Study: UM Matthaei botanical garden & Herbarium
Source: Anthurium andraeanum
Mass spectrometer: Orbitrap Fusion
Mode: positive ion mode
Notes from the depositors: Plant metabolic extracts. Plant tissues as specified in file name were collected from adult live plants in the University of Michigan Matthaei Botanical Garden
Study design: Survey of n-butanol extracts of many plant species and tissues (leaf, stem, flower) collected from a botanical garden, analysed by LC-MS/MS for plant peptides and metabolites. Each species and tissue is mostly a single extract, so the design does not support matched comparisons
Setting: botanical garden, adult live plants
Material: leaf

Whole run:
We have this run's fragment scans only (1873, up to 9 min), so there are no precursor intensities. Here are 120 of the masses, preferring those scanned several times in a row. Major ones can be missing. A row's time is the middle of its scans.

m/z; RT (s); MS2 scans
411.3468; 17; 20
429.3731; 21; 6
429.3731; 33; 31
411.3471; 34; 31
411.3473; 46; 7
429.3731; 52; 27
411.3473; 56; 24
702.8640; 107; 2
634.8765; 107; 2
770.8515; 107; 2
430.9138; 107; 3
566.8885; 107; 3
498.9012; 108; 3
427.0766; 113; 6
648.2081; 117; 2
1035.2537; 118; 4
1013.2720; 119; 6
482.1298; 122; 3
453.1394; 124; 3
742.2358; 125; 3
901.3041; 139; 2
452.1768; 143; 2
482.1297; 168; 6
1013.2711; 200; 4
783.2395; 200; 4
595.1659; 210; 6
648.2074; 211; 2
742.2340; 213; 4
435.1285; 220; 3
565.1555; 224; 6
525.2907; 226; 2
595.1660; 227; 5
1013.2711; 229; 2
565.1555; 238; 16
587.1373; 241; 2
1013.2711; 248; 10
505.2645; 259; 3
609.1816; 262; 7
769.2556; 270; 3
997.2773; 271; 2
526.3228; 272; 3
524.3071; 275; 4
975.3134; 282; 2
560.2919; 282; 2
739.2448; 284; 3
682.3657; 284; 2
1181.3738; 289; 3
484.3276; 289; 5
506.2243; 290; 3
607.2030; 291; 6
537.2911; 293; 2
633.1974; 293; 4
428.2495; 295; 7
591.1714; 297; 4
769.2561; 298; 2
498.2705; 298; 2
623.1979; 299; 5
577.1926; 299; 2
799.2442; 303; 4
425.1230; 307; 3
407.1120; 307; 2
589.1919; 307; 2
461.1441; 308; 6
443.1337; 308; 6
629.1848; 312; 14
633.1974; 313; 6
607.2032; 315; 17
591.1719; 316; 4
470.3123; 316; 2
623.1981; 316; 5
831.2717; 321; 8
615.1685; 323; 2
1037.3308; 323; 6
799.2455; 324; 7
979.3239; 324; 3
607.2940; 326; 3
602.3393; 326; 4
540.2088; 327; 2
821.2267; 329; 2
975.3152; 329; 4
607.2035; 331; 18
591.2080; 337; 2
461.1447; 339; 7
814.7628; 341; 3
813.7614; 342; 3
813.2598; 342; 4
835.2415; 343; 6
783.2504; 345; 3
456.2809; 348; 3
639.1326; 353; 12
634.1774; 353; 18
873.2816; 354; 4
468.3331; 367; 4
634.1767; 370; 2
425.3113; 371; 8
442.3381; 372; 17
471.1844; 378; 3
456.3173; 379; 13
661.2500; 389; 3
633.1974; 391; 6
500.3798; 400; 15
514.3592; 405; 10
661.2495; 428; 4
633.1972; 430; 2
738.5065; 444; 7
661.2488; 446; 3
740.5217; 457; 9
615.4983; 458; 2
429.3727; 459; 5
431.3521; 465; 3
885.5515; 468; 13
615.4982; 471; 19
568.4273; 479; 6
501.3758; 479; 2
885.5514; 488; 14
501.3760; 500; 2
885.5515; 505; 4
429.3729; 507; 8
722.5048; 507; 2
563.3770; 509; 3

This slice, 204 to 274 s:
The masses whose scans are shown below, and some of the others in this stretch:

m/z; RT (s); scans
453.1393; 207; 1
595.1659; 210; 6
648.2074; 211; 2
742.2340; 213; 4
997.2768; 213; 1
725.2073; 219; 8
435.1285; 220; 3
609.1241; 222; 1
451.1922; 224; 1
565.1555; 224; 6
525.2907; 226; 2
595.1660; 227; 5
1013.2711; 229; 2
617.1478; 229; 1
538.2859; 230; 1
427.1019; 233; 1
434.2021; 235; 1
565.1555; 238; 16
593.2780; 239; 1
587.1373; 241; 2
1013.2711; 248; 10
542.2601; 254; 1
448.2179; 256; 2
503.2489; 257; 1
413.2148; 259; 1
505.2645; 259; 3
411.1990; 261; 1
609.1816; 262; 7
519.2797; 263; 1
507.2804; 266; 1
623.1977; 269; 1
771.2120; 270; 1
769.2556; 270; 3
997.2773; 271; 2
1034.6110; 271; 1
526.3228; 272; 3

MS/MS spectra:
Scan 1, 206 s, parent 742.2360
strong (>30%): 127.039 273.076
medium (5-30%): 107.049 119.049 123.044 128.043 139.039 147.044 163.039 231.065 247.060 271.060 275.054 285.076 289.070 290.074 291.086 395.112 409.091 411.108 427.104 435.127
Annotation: Likely formula C36H36O16 ([M+NH4]+, ion C36H40NO16+). Estimated probability 0.98. Class: Flavonoids.
Assigned peaks: 107.049: C7H7O+ | 119.049: C8H7O+ | 123.044: C7H7O2+ | 127.039: C6H7O3+ | 139.039: C7H7O3+ | 147.044: C9H7O2+ | 163.039: C9H7O3+ | 231.065: C13H11O4+ | 247.060: C13H11O5+ | 271.060: C15H11O5+ | 273.076: C15H13O5+ | 275.054: C14H11O6+ | 285.076: C16H13O5+ | 289.070: C15H13O6+ | 291.086: C15H15O6+ | 395.112: C22H19O7+ | 409.091: C22H17O8+ | 411.108: C22H19O8+ | 427.104: C22H19O9+ | 435.127: C21H23O10+

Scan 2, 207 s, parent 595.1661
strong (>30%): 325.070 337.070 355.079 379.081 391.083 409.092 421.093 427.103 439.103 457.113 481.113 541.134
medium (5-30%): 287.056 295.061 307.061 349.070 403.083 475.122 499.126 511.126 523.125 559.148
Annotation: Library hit: Vicenin 2; C27H30O15; [M+H]+; O=c1cc(-c2ccc(O)cc2)oc2c(C3OC(CO)C(O)C(O)C3O)c(O)c(C3OC(CO)C(O)C(O)C3O)c(O)c12. No standard was run, so an isomer is possible. Class: Phenylpropanoids and polyketides > Flavonoids.
Assigned peaks: 287.056: C15H11O6+ | 295.061: C17H11O5+ | 307.061: C18H11O5+ | 325.070: C18H13O6+ | 337.070: C19H13O6+ | 427.103: C22H19O9+ | 457.113: C23H21O10+ | 481.113: C25H21O10+ | 499.126: C25H23O11+ | 511.126: C26H23O11+ | 523.125: C27H23O11+ | 541.134: C27H25O12+ (3 H2O lost)

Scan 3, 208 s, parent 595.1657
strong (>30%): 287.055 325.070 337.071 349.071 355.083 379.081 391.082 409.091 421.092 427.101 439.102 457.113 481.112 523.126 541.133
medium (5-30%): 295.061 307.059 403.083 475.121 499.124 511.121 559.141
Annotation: [M+H]+ of Vicenin 2 (C27H30O15); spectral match. O=c1cc(-c2ccc(O)cc2)oc2c(C3OC(CO)C(O)C(O)C3O)c(O)c(C3OC(CO)C(O)C(O)C3O)c(O)c12 No standard was run, so an isomer is possible. (Phenylpropanoids and polyketides > Flavonoids).
Assigned peaks: 287.055: C15H11O6+ | 295.061: C17H11O5+ | 325.070: C18H13O6+ | 337.071: C19H13O6+ | 427.101: C22H19O9+ | 457.113: C23H21O10+ | 481.112: C25H21O10+ | 499.124: C25H23O11+ | 523.126: C27H23O11+ | 541.133: C27H25O12+ (3 H2O lost)

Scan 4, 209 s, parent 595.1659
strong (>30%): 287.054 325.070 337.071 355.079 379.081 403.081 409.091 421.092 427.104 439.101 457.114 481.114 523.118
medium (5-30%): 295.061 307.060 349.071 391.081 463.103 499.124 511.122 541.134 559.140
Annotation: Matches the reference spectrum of Vicenin 2. Formula C27H30O15, ion [M+H]+, structure c1cc(-c2cc(=O)c3c(O)c(C4OC(CO)C(O)C(O)C4O)c(O)c(C4OC(CO)C(O)C(O)C4O)c3o2)ccc1O. Compound class: Phenylpropanoids and polyketides / Flavonoids.
Assigned peaks: 287.054: C15H11O6+ | 295.061: C17H11O5+ | 307.060: C18H11O5+ | 325.070: C18H13O6+ | 337.071: C19H13O6+ | 427.104: C22H19O9+ | 457.114: C23H21O10+ | 463.103: C25H19O9+ | 481.114: C25H21O10+ | 499.124: C25H23O11+ | 541.134: C27H25O12+ (3 H2O lost)

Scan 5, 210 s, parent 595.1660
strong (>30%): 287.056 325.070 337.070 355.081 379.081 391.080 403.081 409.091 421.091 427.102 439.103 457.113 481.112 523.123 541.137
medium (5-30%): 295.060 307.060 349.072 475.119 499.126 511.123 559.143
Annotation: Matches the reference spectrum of Vicenin 2. Formula C27H30O15, ion [M+H]+, structure O=c1cc(-c2ccc(O)cc2)oc2c(C3OC(CO)C(O)C(O)C3O)c(O)c(C3OC(CO)C(O)C(O)C3O)c(O)c12. Compound class: Phenylpropanoids and polyketides > Flavonoids.
Assigned peaks: 287.056: C15H11O6+ | 295.060: C17H11O5+ | 307.060: C18H11O5+ | 325.070: C18H13O6+ | 337.070: C19H13O6+ | 355.081: C19H15O7+ | 427.102: C22H19O9+ | 457.113: C23H21O10+ | 481.112: C25H21O10+ | 511.123: C26H23O11+ | 523.123: C27H23O11+ | 541.137: C27H25O12+ (3 H2O lost) | 559.143: C27H27O13+ (2 H2O lost)

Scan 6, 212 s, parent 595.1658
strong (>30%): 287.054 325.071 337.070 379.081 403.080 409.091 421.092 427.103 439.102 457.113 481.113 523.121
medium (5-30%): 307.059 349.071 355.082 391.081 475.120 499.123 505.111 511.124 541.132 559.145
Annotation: Level 2: Vicenin 2 | C27H30O15 | [M+H]+ | O=c1cc(-c2ccc(O)cc2)oc2c(C3OC(CO)C(O)C(O)C3O)c(O)c(C3OC(CO)C(O)C(O)C3O)c(O)c12. Belongs to Phenylpropanoids and polyketides > Flavonoids.
Assigned peaks: 287.054: C15H11O6+ | 325.071: C18H13O6+ | 337.070: C19H13O6+ | 355.082: C19H15O7+ | 427.103: C22H19O9+ | 457.113: C23H21O10+ | 481.113: C25H21O10+ | 499.123: C25H23O11+ | 505.111: C27H21O10+ | 511.124: C26H23O11+ | 541.132: C27H25O12+ (3 H2O lost) | 559.145: C27H27O13+ (2 H2O lost)

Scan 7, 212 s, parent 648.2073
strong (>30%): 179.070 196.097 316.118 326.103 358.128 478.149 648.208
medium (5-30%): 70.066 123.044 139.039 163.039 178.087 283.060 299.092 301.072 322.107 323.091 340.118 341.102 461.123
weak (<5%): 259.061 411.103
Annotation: Likely formula C34H33NO12 ([M+H]+, ion C34H34NO12+). Estimated probability 0.93.
Assigned peaks: 70.066: C4H8N+ | 123.044: C7H7O2+ | 139.039: C7H7O3+ | 163.039: C9H7O3+ | 178.087: C10H12NO2+ | 179.070: C10H11O3+ | 196.097: C10H14NO3+ | 259.061: C14H11O5+ | 283.060: C16H11O5+ | 299.092: C17H15O5+ | 301.072: C16H13O6+ | 316.118: C17H18NO5+ | 322.107: C19H16NO4+ | 323.091: C19H15O5+ | 326.103: C18H16NO5+ | 340.118: C19H18NO5+ | 341.102: C19H17O6+ | 358.128: C19H20NO6+ | 461.123: C26H21O8+ | 478.149: C26H24NO8+ | 648.208: C34H34NO12+ precursor

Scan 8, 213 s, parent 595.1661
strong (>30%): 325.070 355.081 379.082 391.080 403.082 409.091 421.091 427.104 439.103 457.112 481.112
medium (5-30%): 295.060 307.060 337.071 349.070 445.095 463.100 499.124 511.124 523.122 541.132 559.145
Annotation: C27H30O15, seen as [M+H]+. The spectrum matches Vicenin 2, O=c1cc(-c2ccc(O)cc2)oc2c(C3OC(CO)C(O)C(O)C3O)c(O)c(C3OC(CO)C(O)C(O)C3O)c(O)c12 (MSI level 2). Compound class: Flavonoids.
Assigned peaks: 295.060: C17H11O5+ | 307.060: C18H11O5+ | 325.070: C18H13O6+ | 337.071: C19H13O6+ | 355.081: C19H15O7+ | 427.104: C22H19O9+ | 457.112: C23H21O10+ | 481.112: C25H21O10+ | 499.124: C25H23O11+ | 511.124: C26H23O11+ | 523.122: C27H23O11+ | 541.132: C27H25O12+ (3 H2O lost) | 559.145: C27H27O13+ (2 H2O lost)

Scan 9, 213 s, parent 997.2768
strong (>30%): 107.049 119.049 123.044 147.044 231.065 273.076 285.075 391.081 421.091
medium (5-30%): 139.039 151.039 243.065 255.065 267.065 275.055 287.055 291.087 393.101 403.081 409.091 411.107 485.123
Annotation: Likely formula C51H48O21 ([M+H]+, ion C51H49O21+). Estimated probability 0.86. Class: Flavonoids.
Assigned peaks: 107.049: C7H7O+ | 119.049: C8H7O+ | 123.044: C7H7O2+ | 139.039: C7H7O3+ | 147.044: C9H7O2+ | 151.039: C8H7O3+ | 231.065: C13H11O4+ | 243.065: C14H11O4+ | 255.065: C15H11O4+ | 267.065: C16H11O4+ | 273.076: C15H13O5+ | 275.055: C14H11O6+ | 285.075: C16H13O5+ | 287.055: C15H11O6+ | 291.087: C15H15O6+ | 391.081: C22H15O7+ | 403.081: C23H15O7+ | 409.091: C22H17O8+ | 411.107: C22H19O8+ | 421.091: C23H17O8+ | 485.123: C28H21O8+

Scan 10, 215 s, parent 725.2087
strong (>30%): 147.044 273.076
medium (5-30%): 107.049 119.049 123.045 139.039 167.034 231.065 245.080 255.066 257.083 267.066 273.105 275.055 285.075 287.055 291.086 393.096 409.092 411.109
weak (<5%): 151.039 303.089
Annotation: Likely formula C36H36O16 ([M+H]+, ion C36H37O16+). Estimated probability 1.00. Class: Flavonoids.
Possible structures for C36H36O16 [M+H]+ (probability): OCC1OC(OC2Cc3c(O)cc(O)c(C4c5c(O)cc(O)cc5OC(c5ccc(O)cc5)C4O)c3OC2c2ccc(O)c(O)c2)C(O)C(O)C1O, p=9% | OCC1OC(OC2C(c3ccc(O)cc3)Oc3cc(O)cc(O)c3C2c2c(O)cc(O)c3c2OC(c2ccc(O)c(O)c2)C(O)C3)C(O)C(O)C1O, p=4% | not listed, p=87%
Assigned peaks: 107.049: C7H7O+ | 119.049: C8H7O+ | 123.045: C7H7O2+ | 139.039: C7H7O3+ | 147.044: C9H7O2+ | 151.039: C8H7O3+ | 167.034: C8H7O4+ | 231.065: C13H11O4+ | 255.066: C15H11O4+ | 267.066: C16H11O4+ | 273.076: C15H13O5+ | 275.055: C14H11O6+ | 285.075: C16H13O5+ | 287.055: C15H11O6+ | 291.086: C15H15O6+ | 393.096: C22H17O7+ | 409.092: C22H17O8+ | 411.109: C22H19O8+

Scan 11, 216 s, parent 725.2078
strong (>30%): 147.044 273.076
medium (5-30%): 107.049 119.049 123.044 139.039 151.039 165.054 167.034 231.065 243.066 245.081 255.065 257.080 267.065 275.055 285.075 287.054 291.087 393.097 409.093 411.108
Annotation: Likely formula C36H36O16 ([M+H]+, ion C36H37O16+). Estimated probability 1.00. Class: Flavonoids.
Possible structures for C36H36O16 [M+H]+ (probability): OCC1OC(OC2Cc3c(O)cc(O)c(C4c5c(O)cc(O)cc5OC(c5ccc(O)cc5)C4O)c3OC2c2ccc(O)c(O)c2)C(O)C(O)C1O, p=9% | OCC1OC(OC2C(c3ccc(O)cc3)Oc3cc(O)cc(O)c3C2c2c(O)cc(O)c3c2OC(c2ccc(O)c(O)c2)C(O)C3)C(O)C(O)C1O, p=4% | not listed, p=87%
Assigned peaks: 107.049: C7H7O+ | 119.049: C8H7O+ | 123.044: C7H7O2+ | 139.039: C7H7O3+ | 147.044: C9H7O2+ | 151.039: C8H7O3+ | 165.054: C9H9O3+ | 167.034: C8H7O4+ | 231.065: C13H11O4+ | 243.066: C14H11O4+ | 245.081: C14H13O4+ | 255.065: C15H11O4+ | 257.080: C15H13O4+ | 267.065: C16H11O4+ | 273.076: C15H13O5+ | 275.055: C14H11O6+ | 285.075: C16H13O5+ | 287.054: C15H11O6+ | 291.087: C15H15O6+ | 393.097: C22H17O7+ | 409.093: C22H17O8+ | 411.108: C22H19O8+

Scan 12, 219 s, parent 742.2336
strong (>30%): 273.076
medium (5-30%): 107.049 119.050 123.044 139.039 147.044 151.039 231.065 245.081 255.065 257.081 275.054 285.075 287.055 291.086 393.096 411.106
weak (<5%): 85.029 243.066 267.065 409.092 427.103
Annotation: Tentatively OCC1OC(OC2Cc3c(O)cc(O)c(C4c5c(O)cc(O)cc5OC(c5ccc(O)cc5)C4O)c3OC2c2ccc(O)c(O)c2)C(O)C(O)C1O or a related isomer (C36H36O16, [M+NH4]+). Estimated probability 0.50. Class: Flavonoids.
Assigned peaks: 85.029: C4H5O2+ | 107.049: C7H7O+ | 119.050: C8H7O+ | 123.044: C7H7O2+ | 139.039: C7H7O3+ | 147.044: C9H7O2+ | 151.039: C8H7O3+ | 231.065: C13H11O4+ | 243.066: C14H11O4+ | 245.081: C14H13O4+ | 255.065: C15H11O4+ | 257.081: C15H13O4+ | 267.065: C16H11O4+ | 273.076: C15H13O5+ | 275.054: C14H11O6+ | 285.075: C16H13O5+ | 287.055: C15H11O6+ | 291.086: C15H15O6+ | 393.096: C22H17O7+ | 409.092: C22H17O8+ | 411.106: C22H19O8+ | 427.103: C22H19O9+

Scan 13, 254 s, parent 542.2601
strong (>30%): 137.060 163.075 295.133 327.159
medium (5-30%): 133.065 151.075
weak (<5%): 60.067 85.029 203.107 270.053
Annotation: Tentatively Secoisolariciresinol monoglucoside, COc1cc(CC(CO)C(COC2OC(CO)C(O)C(O)C2O)Cc2ccc(O)c(OC)c2)ccc1O or a related isomer (C26H36O11, [M+NH4]+). Estimated probability 0.53. Class: Lignan glycosides.
Assigned peaks: 85.029: C4H5O2+ | 133.065: C9H9O+ | 137.060: C8H9O2+ | 151.075: C9H11O2+ | 163.075: C10H11O2+ | 203.107: C13H15O2+ | 295.133: C19H19O3+

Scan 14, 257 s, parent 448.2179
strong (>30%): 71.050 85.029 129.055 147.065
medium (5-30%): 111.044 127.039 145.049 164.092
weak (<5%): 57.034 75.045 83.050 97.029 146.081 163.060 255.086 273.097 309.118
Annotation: Tentatively CC1OC(OC2C(O)C(CO)OC(OCCc3ccccc3)C2O)C(O)C(O)C1O or a related isomer (C20H30O10, [M+NH4]+). Estimated probability 0.52. Class: Organooxygen compounds.
Assigned peaks: 57.034: C3H5O+ | 71.050: C4H7O+ | 83.050: C5H7O+ | 85.029: C4H5O2+ | 111.044: C6H7O2+ | 127.039: C6H7O3+ | 129.055: C6H9O3+ | 145.049: C6H9O4+ | 147.065: C6H11O4+ | 163.060: C6H11O5+ | 164.092: C6H14NO4+

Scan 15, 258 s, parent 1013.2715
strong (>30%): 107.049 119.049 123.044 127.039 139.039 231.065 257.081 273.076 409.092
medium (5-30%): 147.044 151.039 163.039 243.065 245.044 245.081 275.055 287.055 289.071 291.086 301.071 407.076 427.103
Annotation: Likely formula C51H48O22 ([M+H]+, ion C51H49O22+). Estimated probability 0.93. Class: Flavonoids.
Assigned peaks: 107.049: C7H7O+ | 119.049: C8H7O+ | 123.044: C7H7O2+ | 127.039: C6H7O3+ | 139.039: C7H7O3+ | 147.044: C9H7O2+ | 151.039: C8H7O3+ | 163.039: C9H7O3+ | 231.065: C13H11O4+ | 243.065: C14H11O4+ | 245.044: C13H9O5+ | 245.081: C14H13O4+ | 257.081: C15H13O4+ | 273.076: C15H13O5+ | 275.055: C14H11O6+ | 287.055: C15H11O6+ | 289.071: C15H13O6+ | 291.086: C15H15O6+ | 301.071: C16H13O6+ | 407.076: C22H15O8+ | 409.092: C22H17O8+ | 427.103: C22H19O9+

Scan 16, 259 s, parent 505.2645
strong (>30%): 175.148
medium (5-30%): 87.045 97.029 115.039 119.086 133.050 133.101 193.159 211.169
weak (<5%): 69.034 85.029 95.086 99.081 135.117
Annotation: Ion formula C24H41O11+; adduct and structure open. Estimated probability 0.98.
Assigned peaks: 87.045: C4H7O2+ | 97.029: C5H5O2+ | 115.039: C5H7O3+ | 119.086: C9H11+ | 133.050: C5H9O4+ | 133.101: C10H13+ | 175.148: C13H19+ | 193.159: C13H21O+ | 211.169: C13H23O2+

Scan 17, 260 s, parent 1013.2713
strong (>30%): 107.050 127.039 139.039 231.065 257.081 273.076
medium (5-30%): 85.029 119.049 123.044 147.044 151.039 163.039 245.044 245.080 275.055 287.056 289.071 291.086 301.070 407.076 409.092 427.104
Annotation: Likely formula C51H48O22 ([M+H]+, ion C51H49O22+). Estimated probability 0.93. Class: Flavonoids.
Assigned peaks: 85.029: C4H5O2+ | 107.050: C7H7O+ | 119.049: C8H7O+ | 123.044: C7H7O2+ | 127.039: C6H7O3+ | 139.039: C7H7O3+ | 147.044: C9H7O2+ | 151.039: C8H7O3+ | 163.039: C9H7O3+ | 231.065: C13H11O4+ | 245.044: C13H9O5+ | 245.080: C14H13O4+ | 257.081: C15H13O4+ | 273.076: C15H13O5+ | 275.055: C14H11O6+ | 287.056: C15H11O6+ | 289.071: C15H13O6+ | 291.086: C15H15O6+ | 301.070: C16H13O6+ | 407.076: C22H15O8+ | 409.092: C22H17O8+ | 427.104: C22H19O9+

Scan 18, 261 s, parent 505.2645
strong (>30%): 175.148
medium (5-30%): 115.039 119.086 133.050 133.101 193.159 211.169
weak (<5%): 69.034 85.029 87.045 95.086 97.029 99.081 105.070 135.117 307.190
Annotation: Ion formula C24H41O11+; adduct and structure open. Estimated probability 0.98.
Assigned peaks: 87.045: C4H7O2+ | 97.029: C5H5O2+ | 115.039: C5H7O3+ | 119.086: C9H11+ | 133.050: C5H9O4+ | 133.101: C10H13+ | 175.148: C13H19+ | 193.159: C13H21O+ | 211.169: C13H23O2+

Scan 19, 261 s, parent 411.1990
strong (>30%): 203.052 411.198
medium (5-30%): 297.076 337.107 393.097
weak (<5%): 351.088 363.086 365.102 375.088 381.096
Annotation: Ion formula probably C19H32NaO8+. Estimated probability 0.70.
Possible structures for C19H32O8 [M+Na]+ (probability): Dihydroroseoside, CC(C=CC1(O)C(C)CC(=O)CC1(C)C)OC1OC(CO)C(O)C(O)C1O, p=11% | not listed, p=89%
Assigned peaks: 203.052: C6H12NaO6+ | 411.198: C19H32NaO8+ precursor

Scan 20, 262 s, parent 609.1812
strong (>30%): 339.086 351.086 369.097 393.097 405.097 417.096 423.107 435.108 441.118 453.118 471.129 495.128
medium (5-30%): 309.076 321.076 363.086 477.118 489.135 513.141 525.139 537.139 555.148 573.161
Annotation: Tentatively COc1ccc(-c2cc(=O)c3c(O)c(C4OC(CO)C(O)C(O)C4O)c(O)c(C4OC(CO)C(O)C(O)C4O)c3o2)cc1 or a related isomer (C28H32O15, [M+H]+). Estimated probability 0.52.
Possible structures for C28H32O15 [M+H]+ (probability): COc1ccc(-c2cc(=O)c3c(O)c(C4OC(CO)C(O)C(O)C4O)c(O)c(C4OC(CO)C(O)C(O)C4O)c3o2)cc1, p=19% | 3,6-Diglucopyranosyl-5,7-dihydroxy-4'-methoxyflavone, COc1ccc(-c2oc3cc(O)c(C4OC(CO)C(O)C(O)C4O)c(O)c3c(=O)c2C2OC(CO)C(O)C(O)C2O)cc1, p=10% | not listed, p=71%
Assigned peaks: 309.076: C18H13O5+ | 321.076: C19H13O5+ | 339.086: C19H15O6+ | 351.086: C20H15O6+ | 369.097: C20H17O7+ | 441.118: C23H21O9+ | 471.129: C24H23O10+ | 477.118: C26H21O9+ | 495.128: C26H23O10+ | 513.141: C26H25O11+ | 525.139: C27H25O11+ | 537.139: C28H25O11+ | 555.148: C28H27O12+ (3 H2O lost) | 573.161: C28H29O13+ (2 H2O lost)

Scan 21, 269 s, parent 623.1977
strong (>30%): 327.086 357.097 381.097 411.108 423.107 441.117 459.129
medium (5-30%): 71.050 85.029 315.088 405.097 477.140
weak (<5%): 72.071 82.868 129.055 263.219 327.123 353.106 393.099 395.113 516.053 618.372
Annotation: Level 3: related to the [M+H]+ ion of embinin, COc1ccc(-c2cc(=O)c3c(O)c(C4OC(CO)C(O)C(O)C4OC4OC(C)C(O)C(O)C4O)c(OC)cc3o2)cc1, with +O (+15.9949 Da). Formula C29H34O15, [M+H]+. Suggests an extra oxygen (hydroxylated or oxidized form).
Assigned peaks: 71.050: C4H7O+ | 85.029: C4H5O2+ | 129.055: C6H9O3+ | 327.086: C18H15O6+ | 357.097: C19H17O7+ | 381.097: C21H17O7+ | 395.113: C22H19O7+ | 411.108: C22H19O8+ | 441.117: C23H21O9+ | 459.129: C23H23O10+

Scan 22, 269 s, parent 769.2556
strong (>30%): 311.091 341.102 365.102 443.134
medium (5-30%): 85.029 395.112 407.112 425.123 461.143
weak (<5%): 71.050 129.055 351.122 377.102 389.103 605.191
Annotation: Likely formula C35H44O19 ([M+H]+, ion C35H45O19+). Estimated probability 0.99. Class: Flavonoids.
Possible structures for C35H44O19 [M+H]+ (probability): COc1ccc(-c2cc(=O)c3c(O)c(C4OC(CO)C(O)C(O)C4OC4OC(CO)C(O)C(O)C4OC4OC(C)C(O)C(O)C4O)c(OC)cc3o2)cc1 (in silico), p=6% | COc1ccc(-c2cc(=O)c3c(O)c(C4OC(CO)C(O)C(OC5OC(CO)C(O)C(O)C5O)C4OC4OC(C)C(O)C(O)C4O)c(OC)cc3o2)cc1 (in silico), p=6% | not listed, p=88%
Assigned peaks: 71.050: C4H7O+ | 85.029: C4H5O2+ | 311.091: C18H15O5+ | 341.102: C19H17O6+ | 365.102: C21H17O6+ | 395.112: C22H19O7+ | 407.112: C23H19O7+ | 425.123: C23H21O8+ | 443.134: C23H23O9+ | 461.143: C23H25O10+

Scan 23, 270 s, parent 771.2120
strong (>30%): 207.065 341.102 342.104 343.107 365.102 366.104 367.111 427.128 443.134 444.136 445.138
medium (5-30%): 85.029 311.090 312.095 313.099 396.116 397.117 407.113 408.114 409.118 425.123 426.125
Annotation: Ion formula probably C37H39O18+. This scan alone may not settle the call. Estimated probability 0.71.
Assigned peaks: 85.029: C4H5O2+ | 207.065: C11H11O4+ | 341.102: C19H17O6+ | 342.104: C26H14O+• | 365.102: C21H17O6+ | 367.111: C28H15O+ | 396.116: C29H16O2+• | 407.113: C23H19O7+ | 408.114: C30H16O2+• | 409.118: C12H25O15+ | 425.123: C23H21O8+ | 443.134: C23H23O9+

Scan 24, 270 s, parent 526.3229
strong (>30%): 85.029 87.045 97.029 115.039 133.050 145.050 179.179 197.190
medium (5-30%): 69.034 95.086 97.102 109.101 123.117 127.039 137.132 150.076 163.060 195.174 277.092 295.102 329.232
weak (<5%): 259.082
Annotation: Tentatively CC(O)CCC1C(C)CC(OC2OC(COC3OCC(O)(CO)C3O)C(O)C(O)C2O)CC1(C)C or a related isomer (C24H44O11, [M+NH4]+). Estimated probability 0.51.
Assigned peaks: 69.034: C4H5O+ | 85.029: C4H5O2+ | 87.045: C4H7O2+ | 95.086: C7H11+ | 97.029: C5H5O2+ | 97.102: C7H13+ | 109.101: C8H13+ | 115.039: C5H7O3+ | 123.117: C9H15+ | 127.039: C6H7O3+ | 133.050: C5H9O4+ | 137.132: C10H17+ | 145.050: C6H9O4+ | 150.076: C5H12NO4+ | 163.060: C6H11O5+ | 179.179: C13H23+ | 195.174: C13H23O+ | 197.190: C13H25O+ | 259.082: C11H15O7+ | 277.092: C11H17O8+ | 295.102: C11H19O9+ | 329.232: C18H33O5+

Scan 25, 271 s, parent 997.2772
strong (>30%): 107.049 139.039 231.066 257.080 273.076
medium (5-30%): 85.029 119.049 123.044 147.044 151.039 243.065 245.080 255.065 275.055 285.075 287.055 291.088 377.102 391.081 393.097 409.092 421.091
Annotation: Likely formula C51H48O21 ([M+H]+, ion C51H49O21+). Estimated probability 0.87. Class: Flavonoids.
Assigned peaks: 85.029: C4H5O2+ | 107.049: C7H7O+ | 119.049: C8H7O+ | 123.044: C7H7O2+ | 139.039: C7H7O3+ | 147.044: C9H7O2+ | 151.039: C8H7O3+ | 231.066: C13H11O4+ | 243.065: C14H11O4+ | 245.080: C14H13O4+ | 255.065: C15H11O4+ | 257.080: C15H13O4+ | 273.076: C15H13O5+ | 275.055: C14H11O6+ | 285.075: C16H13O5+ | 287.055: C15H11O6+ | 291.088: C15H15O6+ | 377.102: C22H17O6+ | 391.081: C22H15O7+ | 393.097: C22H17O7+ | 409.092: C22H17O8+ | 421.091: C23H17O8+

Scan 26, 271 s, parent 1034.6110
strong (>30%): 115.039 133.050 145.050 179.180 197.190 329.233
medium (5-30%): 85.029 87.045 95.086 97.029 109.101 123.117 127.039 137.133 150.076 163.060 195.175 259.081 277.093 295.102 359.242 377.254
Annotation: Appears at about the same time as scan 24, and the two masses fit one molecule, C24H44O11, as [M+NH4]+ there and [2M+NH4]+ here. That would make the ion C48H92NO22+.
Assigned peaks: 85.029: C4H5O2+ | 87.045: C4H7O2+ | 95.086: C7H11+ | 97.029: C5H5O2+ | 109.101: C8H13+ | 115.039: C5H7O3+ | 123.117: C9H15+ | 127.039: C6H7O3+ | 133.050: C5H9O4+ | 137.133: C10H17+ | 145.050: C6H9O4+ | 150.076: C5H12NO4+ | 163.060: C6H11O5+ | 179.180: C13H23+ | 195.175: C13H23O+ | 197.190: C13H25O+ | 259.081: C11H15O7+ | 277.093: C11H17O8+ | 295.102: C11H19O9+ | 329.233: C18H33O5+ | 359.242: C19H35O6+ | 377.254: C19H37O7+

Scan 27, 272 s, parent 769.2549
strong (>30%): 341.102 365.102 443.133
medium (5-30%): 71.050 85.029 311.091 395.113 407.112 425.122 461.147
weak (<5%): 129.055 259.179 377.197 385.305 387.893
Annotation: Likely formula C35H44O19 ([M+H]+, ion C35H45O19+). Estimated probability 0.99. Class: Flavonoids.
Possible structures for C35H44O19 [M+H]+ (probability): COc1ccc(-c2cc(=O)c3c(O)c(C4OC(CO)C(O)C(O)C4OC4OC(CO)C(O)C(O)C4OC4OC(C)C(O)C(O)C4O)c(OC)cc3o2)cc1 (in silico), p=6% | COc1ccc(-c2cc(=O)c3c(O)c(C4OC(CO)C(O)C(OC5OC(CO)C(O)C(O)C5O)C4OC4OC(C)C(O)C(O)C4O)c(OC)cc3o2)cc1 (in silico), p=6% | not listed, p=88%
Assigned peaks: 71.050: C4H7O+ | 85.029: C4H5O2+ | 311.091: C18H15O5+ | 341.102: C19H17O6+ | 365.102: C21H17O6+ | 395.113: C22H19O7+ | 407.112: C23H19O7+ | 425.122: C23H21O8+ | 443.133: C23H23O9+

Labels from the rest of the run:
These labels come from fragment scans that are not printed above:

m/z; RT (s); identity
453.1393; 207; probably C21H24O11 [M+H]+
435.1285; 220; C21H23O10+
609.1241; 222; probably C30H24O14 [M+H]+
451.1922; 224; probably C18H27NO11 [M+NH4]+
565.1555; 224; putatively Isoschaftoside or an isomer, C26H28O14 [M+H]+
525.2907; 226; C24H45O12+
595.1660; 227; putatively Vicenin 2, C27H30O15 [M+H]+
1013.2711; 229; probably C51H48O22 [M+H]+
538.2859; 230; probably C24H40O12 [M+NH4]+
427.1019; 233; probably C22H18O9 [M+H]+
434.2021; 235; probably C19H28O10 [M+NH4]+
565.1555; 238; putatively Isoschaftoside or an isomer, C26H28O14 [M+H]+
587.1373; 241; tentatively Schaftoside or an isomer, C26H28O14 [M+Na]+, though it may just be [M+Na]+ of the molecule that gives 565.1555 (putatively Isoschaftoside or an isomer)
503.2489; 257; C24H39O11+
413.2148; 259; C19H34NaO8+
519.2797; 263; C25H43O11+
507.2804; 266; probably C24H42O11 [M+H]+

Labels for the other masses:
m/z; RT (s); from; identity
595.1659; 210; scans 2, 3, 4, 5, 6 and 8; putatively Vicenin 2, C27H30O15 [M+H]+
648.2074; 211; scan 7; probably C34H33NO12 [M+H]+
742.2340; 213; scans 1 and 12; tentatively OCC1OC(OC2Cc3c(O)cc(O)c(C4c5c(O)cc(O)cc5OC(c5ccc(O)cc5)C4O)c3OC2c2ccc(O)c(O)c2)C(O)C(O)C1O or an isomer, C36H36O16 [M+NH4]+
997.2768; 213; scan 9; probably C51H48O21 [M+H]+
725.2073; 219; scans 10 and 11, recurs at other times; probably C36H36O16 [M+H]+ (perhaps background, or a peak's tail)
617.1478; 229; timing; probably [M+Na]+ of the molecule that gives 595.1660 (putatively Vicenin 2)
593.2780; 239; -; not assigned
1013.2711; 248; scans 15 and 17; probably C51H48O22 [M+H]+
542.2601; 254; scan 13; tentatively Secoisolariciresinol monoglucoside or an isomer, C26H36O11 [M+NH4]+
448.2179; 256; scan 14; tentatively CC1OC(OC2C(O)C(CO)OC(OCCc3ccccc3)C2O)C(O)C(O)C1O or an isomer, C20H30O10 [M+NH4]+
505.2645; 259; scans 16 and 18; C24H41O11+
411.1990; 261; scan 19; tentatively C19H32NaO8+
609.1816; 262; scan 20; tentatively COc1ccc(-c2cc(=O)c3c(O)c(C4OC(CO)C(O)C(O)C4O)c(O)c(C4OC(CO)C(O)C(O)C4O)c3o2)cc1 or an isomer, C28H32O15 [M+H]+
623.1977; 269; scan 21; probably C29H34O15 [M+H]+
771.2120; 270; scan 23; tentatively C37H39O18+
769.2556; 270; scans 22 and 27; probably C35H44O19 [M+H]+
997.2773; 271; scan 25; probably C51H48O21 [M+H]+
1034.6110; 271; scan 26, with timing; probably [2M+NH4]+ of the molecule that gives 526.3228 (C24H44O11)
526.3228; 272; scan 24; tentatively CC(O)CCC1C(C)CC(OC2OC(COC3OCC(O)(CO)C3O)C(O)C(O)C2O)CC1(C)C or an isomer, C24H44O11 [M+NH4]+

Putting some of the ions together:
- At 227 s, 2 masses probably come from one molecule, putatively Vicenin 2 (C27H30O15): 595.1660 [M+H]+ and 617.1478 [M+Na]+.
- At 272 s, 2 masses probably come from one molecule, tentatively CC(O)CCC1C(C)CC(OC2OC(COC3OCC(O)(CO)C3O)C(O)C(O)C2O)CC1(C)C or an isomer (C24H44O11): 526.3228 [M+NH4]+ and 1034.6110 [2M+NH4]+.